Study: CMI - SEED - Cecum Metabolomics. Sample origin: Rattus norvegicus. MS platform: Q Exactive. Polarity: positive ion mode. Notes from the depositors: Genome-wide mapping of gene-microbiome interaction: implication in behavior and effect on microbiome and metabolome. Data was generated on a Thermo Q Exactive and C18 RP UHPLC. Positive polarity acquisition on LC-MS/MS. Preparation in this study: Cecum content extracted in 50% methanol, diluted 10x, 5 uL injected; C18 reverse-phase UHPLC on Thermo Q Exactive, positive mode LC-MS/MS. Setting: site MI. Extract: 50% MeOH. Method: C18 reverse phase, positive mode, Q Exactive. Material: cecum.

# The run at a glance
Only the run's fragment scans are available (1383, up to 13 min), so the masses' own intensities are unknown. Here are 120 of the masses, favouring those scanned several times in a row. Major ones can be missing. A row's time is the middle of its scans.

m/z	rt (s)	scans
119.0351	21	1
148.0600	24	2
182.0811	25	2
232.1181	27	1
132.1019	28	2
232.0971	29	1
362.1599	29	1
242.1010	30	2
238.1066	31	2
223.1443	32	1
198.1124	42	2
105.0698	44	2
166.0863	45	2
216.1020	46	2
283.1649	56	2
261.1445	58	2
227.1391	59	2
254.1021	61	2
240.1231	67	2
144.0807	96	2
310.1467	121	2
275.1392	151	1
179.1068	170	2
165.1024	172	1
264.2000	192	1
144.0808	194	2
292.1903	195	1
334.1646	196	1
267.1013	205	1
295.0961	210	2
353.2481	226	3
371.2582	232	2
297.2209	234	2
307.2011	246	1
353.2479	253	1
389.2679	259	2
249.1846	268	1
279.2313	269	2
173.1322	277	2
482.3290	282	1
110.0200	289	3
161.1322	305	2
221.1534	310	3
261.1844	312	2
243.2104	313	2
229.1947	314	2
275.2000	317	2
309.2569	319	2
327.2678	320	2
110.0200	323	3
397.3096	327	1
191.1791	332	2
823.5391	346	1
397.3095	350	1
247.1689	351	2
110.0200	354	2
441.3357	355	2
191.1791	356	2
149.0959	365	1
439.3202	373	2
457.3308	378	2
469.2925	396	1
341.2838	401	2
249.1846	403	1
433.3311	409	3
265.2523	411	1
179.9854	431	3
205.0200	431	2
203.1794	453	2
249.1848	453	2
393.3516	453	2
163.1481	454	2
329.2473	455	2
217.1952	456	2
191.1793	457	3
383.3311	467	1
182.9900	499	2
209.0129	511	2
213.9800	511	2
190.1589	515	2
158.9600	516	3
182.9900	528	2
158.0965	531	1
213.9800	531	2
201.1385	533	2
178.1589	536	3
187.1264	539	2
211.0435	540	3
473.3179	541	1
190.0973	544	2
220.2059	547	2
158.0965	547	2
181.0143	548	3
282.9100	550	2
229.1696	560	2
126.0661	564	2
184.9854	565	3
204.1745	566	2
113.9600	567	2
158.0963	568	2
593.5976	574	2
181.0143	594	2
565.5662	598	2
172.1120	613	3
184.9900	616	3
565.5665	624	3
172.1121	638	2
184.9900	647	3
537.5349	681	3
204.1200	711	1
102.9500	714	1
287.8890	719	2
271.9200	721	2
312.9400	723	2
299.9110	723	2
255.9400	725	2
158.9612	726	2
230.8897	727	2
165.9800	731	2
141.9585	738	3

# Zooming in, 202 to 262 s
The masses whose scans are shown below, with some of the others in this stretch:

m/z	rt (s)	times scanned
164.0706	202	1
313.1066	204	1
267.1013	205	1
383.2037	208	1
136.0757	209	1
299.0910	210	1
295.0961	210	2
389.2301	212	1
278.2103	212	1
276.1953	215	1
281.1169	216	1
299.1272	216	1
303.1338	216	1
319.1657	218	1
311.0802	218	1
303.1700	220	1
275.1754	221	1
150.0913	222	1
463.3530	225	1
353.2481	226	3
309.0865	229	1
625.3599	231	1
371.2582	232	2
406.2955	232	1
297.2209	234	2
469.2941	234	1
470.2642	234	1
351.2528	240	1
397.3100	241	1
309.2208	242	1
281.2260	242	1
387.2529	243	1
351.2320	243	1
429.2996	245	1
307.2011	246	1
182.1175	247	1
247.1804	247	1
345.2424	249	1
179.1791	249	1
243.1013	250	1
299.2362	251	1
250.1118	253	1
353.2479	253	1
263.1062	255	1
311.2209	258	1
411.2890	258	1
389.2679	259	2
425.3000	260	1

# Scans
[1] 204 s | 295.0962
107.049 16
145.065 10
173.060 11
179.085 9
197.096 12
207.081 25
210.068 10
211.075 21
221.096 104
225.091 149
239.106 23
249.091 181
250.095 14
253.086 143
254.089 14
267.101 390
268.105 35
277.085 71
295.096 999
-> Ion formula C18H15O4+; adduct and structure open. (p = 1.00).
Annotated peaks:
107.049 = C7H7O+ (C11H8O3 lost)
207.081 = C15H11O+ (C3H4O3 lost)
211.075 = C14H11O2+ (C4H4O2 lost)
221.096 = C16H13O+ (C2H2O3 lost)
225.091 = C15H13O2+ (C3H2O2 lost)
239.106 = C16H15O2+ (C2O2 lost)
249.091 = C17H13O2+ (CH2O2 lost)
253.086 = C16H13O3+ (C2H2O lost)
267.101 = C17H15O3+ (CO lost)
277.085 = C18H13O3+ (H2O lost)
295.096 = C18H15O4+ precursor

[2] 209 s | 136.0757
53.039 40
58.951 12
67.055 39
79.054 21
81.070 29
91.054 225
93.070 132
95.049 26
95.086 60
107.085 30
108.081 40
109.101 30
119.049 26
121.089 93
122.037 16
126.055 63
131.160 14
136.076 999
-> Ion formula C8H10NO+; adduct and structure open. (p = 1.00).
Annotated peaks:
53.039 = C4H5+ (C4H5NO lost)
67.055 = C5H7+ (C3H3NO lost)
79.054 = C6H7+ (C2H3NO lost)
81.070 = C6H9+ (C2HNO lost)
91.054 = C7H7+ (CH3NO lost)
93.070 = C7H9+ (HNCO lost)
95.049 = C6H7O+ (C2H3N lost)
108.081 = C7H10N+ (CO lost)
119.049 = C8H7O+ (NH3 lost)
136.076 = C8H10NO+ precursor

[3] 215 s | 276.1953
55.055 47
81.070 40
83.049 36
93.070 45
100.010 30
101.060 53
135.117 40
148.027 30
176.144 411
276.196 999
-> Tentative composition C17H26NO2+. (p = 0.79).
Annotated peaks:
55.055 = C4H7+
81.070 = C6H9+ (C11H17NO2 lost)
83.049 = C5H7O+ (C12H19NO lost)
93.070 = C7H9+ (C10H17NO2 lost)
101.060 = C5H9O2+ (C12H17N lost)
135.117 = C10H15+ (C7H11NO2 lost)
176.144 = C12H18N+ (C5H8O2 lost)
276.196 = C17H26NO2+ precursor

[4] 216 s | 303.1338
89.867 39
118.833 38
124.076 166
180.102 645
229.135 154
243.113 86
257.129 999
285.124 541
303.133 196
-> Likely formula C16H18N2O4 ([M+H]+, ion C16H19N2O4+). (p = 0.93).
Annotated peaks:
124.076 = C7H10NO+ (C9H9NO3 lost)
180.102 = C10H14NO2+ (C6H5NO2 lost)
243.113 = C14H15N2O2+ (C2H4O2 lost)
257.129 = C15H17N2O2+ (CH2O2 lost)
285.124 = C16H17N2O3+ (H2O lost)
303.133 = C16H19N2O4+ precursor
Structure candidates for C16H18N2O4 [M+H]+, most likely first:
C=CC1=C(C)C(=CC2=C(C)C(CCC(=O)O)C(=O)N2)NC1=O: 17%
other: 83%

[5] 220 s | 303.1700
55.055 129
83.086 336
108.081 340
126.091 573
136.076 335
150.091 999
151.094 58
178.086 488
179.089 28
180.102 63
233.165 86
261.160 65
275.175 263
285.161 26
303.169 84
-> Ion formula C17H23N2O3+; adduct and structure open. (p = 0.99).
Annotated peaks:
55.055 = C4H7+
83.086 = C6H11+
108.081 = C7H10N+ (C10H13NO3 lost)
126.091 = C7H12NO+ (C10H11NO2 lost)
136.076 = C8H10NO+ (C9H13NO2 lost)
150.091 = C9H12NO+ (C8H11NO2 lost)
178.086 = C10H12NO2+ (C7H11NO lost)
180.102 = C10H14NO2+ (C7H9NO lost)
233.165 = C14H21N2O+ (C3H2O2 lost)
261.160 = C15H21N2O2+ (C2H2O lost)
275.175 = C16H23N2O2+ (CO lost)
303.169 = C17H23N2O3+ precursor

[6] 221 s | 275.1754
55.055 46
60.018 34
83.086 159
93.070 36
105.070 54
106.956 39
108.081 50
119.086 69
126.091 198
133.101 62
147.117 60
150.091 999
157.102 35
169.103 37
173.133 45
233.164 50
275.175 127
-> Tentative composition C16H23N2O2+. (p = 0.73).
Annotated peaks:
55.055 = C4H7+
83.086 = C6H11+ (C10H12N2O2 lost)
105.070 = C8H9+ (C8H14N2O2 lost)
108.081 = C7H10N+ (C9H13NO2 lost)
119.086 = C9H11+ (C7H12N2O2 lost)
126.091 = C7H12NO+ (C9H11NO lost)
133.101 = C10H13+ (C6H10N2O2 lost)
147.117 = C11H15+ (C5H8N2O2 lost)
150.091 = C9H12NO+ (C7H11NO lost)
173.133 = C13H17+ (C3H6N2O2 lost)
233.164 = C14H21N2O+ (C2H2O lost)
275.175 = C16H23N2O2+ precursor

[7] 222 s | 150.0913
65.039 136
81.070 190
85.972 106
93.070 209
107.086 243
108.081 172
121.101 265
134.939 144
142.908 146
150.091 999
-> Likely formula C9H11NO ([M+H]+, ion C9H12NO+). (p = 0.75).
Annotated peaks:
65.039 = C5H5+ (C4H7NO lost)
81.070 = C6H9+ (C3H3NO lost)
93.070 = C7H9+ (C2H3NO lost)
107.086 = C8H11+ (HNCO lost)
108.081 = C7H10N+ (C2H2O lost)
150.091 = C9H12NO+ precursor
Structure candidates for C9H11NO [M+H]+, most likely first:
2-isocyanato-6-methylcyclohepta-1,3-diene, CC1CC=CC(N=C=O)=CC1: 9%
1-isocyanato-2,5-dimethylcyclohexa-1,3-diene, CC1=C(N=C=O)CC(C)C=C1: 7%
5-isocyanatobicyclo[2.2.2]oct-2-ene, O=C=NC1CC2C=CC1CC2: 5%
other: 79%

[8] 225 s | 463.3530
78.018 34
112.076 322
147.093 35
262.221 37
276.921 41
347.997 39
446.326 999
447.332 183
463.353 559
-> Tentative composition C27H47N2O4+. (p = 0.82).
Annotated peaks:
112.076 = C6H10NO+
446.326 = C27H44NO4+ (NH3 lost)
463.353 = C27H47N2O4+ precursor

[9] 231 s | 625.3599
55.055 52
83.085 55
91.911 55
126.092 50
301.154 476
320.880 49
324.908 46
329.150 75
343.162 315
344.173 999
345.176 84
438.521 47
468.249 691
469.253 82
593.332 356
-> Likely formula C34H48N4O7 ([M+H]+, ion C34H49N4O7+). (p = 0.97). Likely class: Tetrapyrroles and derivatives.
Annotated peaks:
55.055 = C4H7+
83.085 = C6H11+
126.092 = C7H12NO+
301.154 = C17H21N2O3+
329.150 = C18H21N2O4+
343.162 = C14H23N4O6+
344.173 = C19H24N2O4+•
468.249 = C26H34N3O5+ (C8H15NO2 lost)
593.332 = C33H45N4O6+ (CH4O lost)

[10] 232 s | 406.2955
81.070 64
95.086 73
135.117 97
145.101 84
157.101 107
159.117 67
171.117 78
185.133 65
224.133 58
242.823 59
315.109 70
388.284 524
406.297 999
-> Ion formula C24H40NO4+; adduct and structure open. (p = 0.97).
Annotated peaks:
81.070 = C6H9+
95.086 = C7H11+
135.117 = C10H15+
145.101 = C11H13+
157.101 = C12H13+
159.117 = C12H15+
171.117 = C13H15+
185.133 = C14H17+
388.284 = C24H38NO3+ (H2O lost)
406.297 = C24H40NO4+ precursor
Structure candidates for C24H39NO4 [M+H]+, most likely first:
CC(CCC(=O)O)C1CCC2C3CCC4CC(O)CCC4(C)C3CC(=O)NC12C: 12%
CC(CCC(=O)O)C1CCC2C3NC(=O)CC4CC(O)CCC4(C)C3CCC12C: 9%
CC(CCC(=O)O)C1CCC2C3C(=NO)CC4CC(O)CCC4(C)C3CCC12C: 9%
CC(CCC(=O)O)C1CCC2C3C(O)CC4CC(N)CCC4(C)C3CC(=O)C12C: 9%
other: 61%

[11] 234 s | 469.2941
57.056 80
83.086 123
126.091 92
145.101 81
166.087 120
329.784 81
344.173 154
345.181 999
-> By mass alone: 145.101 C11H13+, 126.091 C7H12NO+, 83.086 C6H11+. No formula scored well. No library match.

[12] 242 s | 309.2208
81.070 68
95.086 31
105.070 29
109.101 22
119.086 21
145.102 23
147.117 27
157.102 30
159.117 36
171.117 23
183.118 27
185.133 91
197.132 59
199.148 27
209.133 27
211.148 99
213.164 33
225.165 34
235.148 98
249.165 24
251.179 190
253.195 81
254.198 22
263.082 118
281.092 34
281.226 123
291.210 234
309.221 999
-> Ion formula C22H29O+; adduct and structure open. (p = 0.97).
Annotated peaks:
81.070 = C6H9+
95.086 = C7H11+
105.070 = C8H9+
109.101 = C8H13+
119.086 = C9H11+ (C13H18O lost)
145.102 = C11H13+ (C11H16O lost)
147.117 = C11H15+ (C11H14O lost)
157.102 = C12H13+ (C10H16O lost)
159.117 = C12H15+ (C10H14O lost)
171.117 = C13H15+ (C9H14O lost)
185.133 = C14H17+ (C8H12O lost)
197.132 = C15H17+ (C7H12O lost)
199.148 = C15H19+ (C7H10O lost)
209.133 = C16H17+ (C6H12O lost)
211.148 = C16H19+ (C6H10O lost)
213.164 = C16H21+ (C6H8O lost)
225.165 = C17H21+ (C5H8O lost)
235.148 = C18H19+ (C4H10O lost)
251.179 = C19H23+ (C3H6O lost)
253.195 = C19H25+ (C3H4O lost)
281.226 = C21H29+ (CO lost)
291.210 = C22H27+ (H2O lost)
309.221 = C22H29O+ precursor

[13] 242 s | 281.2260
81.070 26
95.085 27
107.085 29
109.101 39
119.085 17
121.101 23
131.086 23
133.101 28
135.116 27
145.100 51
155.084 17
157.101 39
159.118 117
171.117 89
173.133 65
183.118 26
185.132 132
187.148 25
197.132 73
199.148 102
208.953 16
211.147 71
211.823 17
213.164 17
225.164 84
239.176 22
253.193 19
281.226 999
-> Ion formula C21H29+; adduct and structure open. (p = 0.99).
Annotated peaks:
81.070 = C6H9+
95.085 = C7H11+ (C14H18 lost)
107.085 = C8H11+ (C13H18 lost)
109.101 = C8H13+ (C13H16 lost)
119.085 = C9H11+ (C12H18 lost)
121.101 = C9H13+ (C12H16 lost)
131.086 = C10H11+ (C11H18 lost)
133.101 = C10H13+ (C11H16 lost)
135.116 = C10H15+ (C11H14 lost)
145.100 = C11H13+ (C10H16 lost)
157.101 = C12H13+ (C9H16 lost)
159.118 = C12H15+ (C9H14 lost)
171.117 = C13H15+ (C8H14 lost)
173.133 = C13H17+ (C8H12 lost)
185.132 = C14H17+ (C7H12 lost)
187.148 = C14H19+ (C7H10 lost)
197.132 = C15H17+ (C6H12 lost)
199.148 = C15H19+ (C6H10 lost)
211.147 = C16H19+ (C5H10 lost)
213.164 = C16H21+ (C5H8 lost)
225.164 = C17H21+ (C4H8 lost)
281.226 = C21H29+ precursor

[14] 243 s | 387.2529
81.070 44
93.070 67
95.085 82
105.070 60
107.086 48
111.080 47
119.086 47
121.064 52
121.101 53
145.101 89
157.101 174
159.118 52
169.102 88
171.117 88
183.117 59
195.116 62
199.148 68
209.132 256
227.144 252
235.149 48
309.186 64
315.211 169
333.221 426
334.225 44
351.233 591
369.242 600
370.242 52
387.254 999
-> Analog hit: 3alpha,6beta,7beta,12alpha-Tetrahydroxy-5beta-cholan-24-oic Acid | CC(CCC(=O)O)C1CCC2C3C(O)C(O)C4CC(O)CCC4(C)C3CC(O)C12C | [M+H-2H2O]+ | delta -2.0157 | -H2. 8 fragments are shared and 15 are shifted. Ion formula C24H35O4+. The scaffold is a hypothesis.
Annotated peaks:
93.070 = C7H9+
95.085 = C7H11+
105.070 = C8H9+
107.086 = C8H11+
119.086 = C9H11+
145.101 = C11H13+
157.101 = C12H13+
169.102 = C13H13+
171.117 = C13H15+
183.117 = C14H15+
195.116 = C15H15+ (C9H20O4 lost)
199.148 = C15H19+ (C9H16O4 lost)
209.132 = C16H17+ (C8H18O4 lost)
227.144 = C16H19O+ (C8H16O3 lost)
309.186 = C21H25O2+
315.211 = C24H27+
333.221 = C24H29O+ (3 H2O lost)
351.233 = C24H31O2+ (2 H2O lost)
369.242 = C24H33O3+ (H2O lost)
387.254 = C24H35O4+ precursor

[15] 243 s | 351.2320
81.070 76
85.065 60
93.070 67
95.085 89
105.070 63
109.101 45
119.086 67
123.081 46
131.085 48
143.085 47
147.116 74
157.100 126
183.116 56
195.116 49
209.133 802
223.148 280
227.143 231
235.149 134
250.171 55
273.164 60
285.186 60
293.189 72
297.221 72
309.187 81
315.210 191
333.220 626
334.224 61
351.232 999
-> Tentative composition C24H31O2+. (p = 0.73).
Annotated peaks:
81.070 = C6H9+
85.065 = C5H9O+
93.070 = C7H9+
95.085 = C7H11+
105.070 = C8H9+
109.101 = C8H13+
119.086 = C9H11+
123.081 = C8H11O+
131.085 = C10H11+
143.085 = C11H11+
147.116 = C11H15+
157.100 = C12H13+ (C12H18O2 lost)
183.116 = C14H15+ (C10H16O2 lost)
195.116 = C15H15+ (C9H16O2 lost)
209.133 = C16H17+ (C8H14O2 lost)
223.148 = C17H19+ (C7H12O2 lost)
227.143 = C16H19O+ (C8H12O lost)
273.164 = C21H21+
285.186 = C19H25O2+ (C5H6 lost)
293.189 = C21H25O+ (C3H6O lost)
297.221 = C21H29O+ (C3H2O lost)
315.210 = C24H27+ (2 H2O lost)
333.220 = C24H29O+ (H2O lost)
351.232 = C24H31O2+ precursor

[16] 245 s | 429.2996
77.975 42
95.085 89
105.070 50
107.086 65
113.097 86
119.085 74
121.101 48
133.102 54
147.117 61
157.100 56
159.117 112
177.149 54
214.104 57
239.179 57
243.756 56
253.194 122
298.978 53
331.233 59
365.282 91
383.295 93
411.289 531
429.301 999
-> Ion formula C27H41O4+; adduct and structure open. (p = 1.00).
Annotated peaks:
95.085 = C7H11+
105.070 = C8H9+
107.086 = C8H11+
113.097 = C7H13O+
119.085 = C9H11+
121.101 = C9H13+
133.102 = C10H13+
147.117 = C11H15+
157.100 = C12H13+
159.117 = C12H15+
177.149 = C9H21O3+
239.179 = C18H23+ (C9H18O4 lost)
253.194 = C19H25+ (C8H16O4 lost)
365.282 = C26H37O+ (CH2O2 + H2O lost)
383.295 = C26H39O2+ (CH2O2 lost)
411.289 = C27H39O3+ (H2O lost)
429.301 = C27H41O4+ precursor

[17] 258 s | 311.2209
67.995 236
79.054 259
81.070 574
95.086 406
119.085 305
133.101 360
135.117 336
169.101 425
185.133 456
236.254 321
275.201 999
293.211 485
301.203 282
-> Ion formula C18H31O4+; adduct and structure open. (p = 0.99).
Annotated peaks:
79.054 = C6H7+
81.070 = C6H9+
95.086 = C7H11+
119.085 = C9H11+ (C9H20O4 lost)
133.101 = C10H13+ (C8H18O4 lost)
135.117 = C10H15+ (C8H16O4 lost)
169.101 = C13H13+
275.201 = C18H27O2+ (2 H2O lost)
293.211 = C18H29O3+ (H2O lost)

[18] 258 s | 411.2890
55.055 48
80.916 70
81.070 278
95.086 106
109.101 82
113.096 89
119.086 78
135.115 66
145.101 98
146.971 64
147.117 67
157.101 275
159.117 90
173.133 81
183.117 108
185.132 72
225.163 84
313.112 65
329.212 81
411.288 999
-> Ion formula C27H39O3+; adduct and structure open. (p = 0.94).
Annotated peaks:
55.055 = C4H7+
81.070 = C6H9+
95.086 = C7H11+
109.101 = C8H13+
113.096 = C7H13O+
119.086 = C9H11+
145.101 = C11H13+
147.117 = C11H15+
157.101 = C12H13+
159.117 = C12H15+
173.133 = C13H17+
183.117 = C14H15+
185.132 = C14H17+
225.163 = C17H21+ (C10H18O3 lost)
329.212 = C21H29O3+ (C6H10 lost)
411.288 = C27H39O3+ precursor

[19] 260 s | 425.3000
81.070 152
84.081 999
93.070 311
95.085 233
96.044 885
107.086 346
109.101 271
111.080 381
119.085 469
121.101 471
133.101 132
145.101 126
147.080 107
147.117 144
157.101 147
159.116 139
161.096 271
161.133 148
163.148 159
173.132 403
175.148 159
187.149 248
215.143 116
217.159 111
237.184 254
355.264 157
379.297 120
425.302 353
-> Best formula C23H40N2O5 as [M+H]+; not identified further.
Annotated peaks:
81.070 = C6H9+
84.081 = C5H10N+
93.070 = C7H9+
95.085 = C7H11+
96.044 = C5H6NO+
107.086 = C8H11+
109.101 = C8H13+
111.080 = C7H11O+
119.085 = C9H11+
121.101 = C9H13+
133.101 = C10H13+
145.101 = C11H13+
147.080 = C10H11O+
147.117 = C11H15+
157.101 = C12H13+
159.116 = C12H15+
161.096 = C11H13O+
161.133 = C12H17+
163.148 = C12H19+
173.132 = C13H17+
175.148 = C13H19+
215.143 = C15H19O+
217.159 = C15H21O+
237.184 = C15H25O2+ (C8H16N2O3 lost)
379.297 = C22H39N2O3+ (CH2O2 lost)
425.302 = C23H41N2O5+ precursor

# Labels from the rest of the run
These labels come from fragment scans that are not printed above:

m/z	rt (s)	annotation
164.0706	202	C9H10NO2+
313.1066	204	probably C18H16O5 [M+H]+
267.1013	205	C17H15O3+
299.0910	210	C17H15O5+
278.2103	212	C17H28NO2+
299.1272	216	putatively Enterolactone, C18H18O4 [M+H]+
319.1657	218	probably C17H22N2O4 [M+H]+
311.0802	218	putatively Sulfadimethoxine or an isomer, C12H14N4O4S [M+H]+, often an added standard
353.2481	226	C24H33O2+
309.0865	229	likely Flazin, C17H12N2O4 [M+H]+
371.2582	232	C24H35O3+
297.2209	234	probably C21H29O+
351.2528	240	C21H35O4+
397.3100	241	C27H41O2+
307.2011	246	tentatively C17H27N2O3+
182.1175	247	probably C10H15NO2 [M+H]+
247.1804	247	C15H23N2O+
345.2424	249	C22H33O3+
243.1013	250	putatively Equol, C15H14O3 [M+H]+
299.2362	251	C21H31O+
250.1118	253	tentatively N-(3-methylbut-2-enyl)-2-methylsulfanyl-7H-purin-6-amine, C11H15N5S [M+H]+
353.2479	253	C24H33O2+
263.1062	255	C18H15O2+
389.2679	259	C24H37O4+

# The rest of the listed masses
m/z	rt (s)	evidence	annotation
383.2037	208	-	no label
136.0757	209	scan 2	C8H10NO+
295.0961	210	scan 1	C18H15O4+
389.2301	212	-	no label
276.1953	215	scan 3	tentatively C17H26NO2+
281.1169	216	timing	probably [M+H-H2O]+ of the molecule that gives 299.1272 (putatively Enterolactone)
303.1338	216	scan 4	probably C16H18N2O4 [M+H]+
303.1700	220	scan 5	C17H23N2O3+
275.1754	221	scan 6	tentatively C16H23N2O2+
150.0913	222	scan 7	probably C9H11NO [M+H]+
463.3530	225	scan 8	tentatively C27H47N2O4+
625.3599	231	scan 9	probably C34H48N4O7 [M+H]+
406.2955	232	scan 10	C24H40NO4+
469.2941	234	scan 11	no label
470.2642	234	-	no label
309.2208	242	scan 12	C22H29O+
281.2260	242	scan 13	C21H29+
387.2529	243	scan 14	C24H35O4+
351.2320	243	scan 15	tentatively C24H31O2+
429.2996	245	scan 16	C27H41O4+
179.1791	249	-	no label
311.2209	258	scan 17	C18H31O4+
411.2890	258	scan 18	C27H39O3+
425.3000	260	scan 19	probably C23H40N2O5 [M+H]+

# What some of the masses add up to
- At 216 s, 2 masses probably come from one molecule, putatively Enterolactone (C18H18O4): 299.1272 [M+H]+ and 281.1169 [M+H-H2O]+.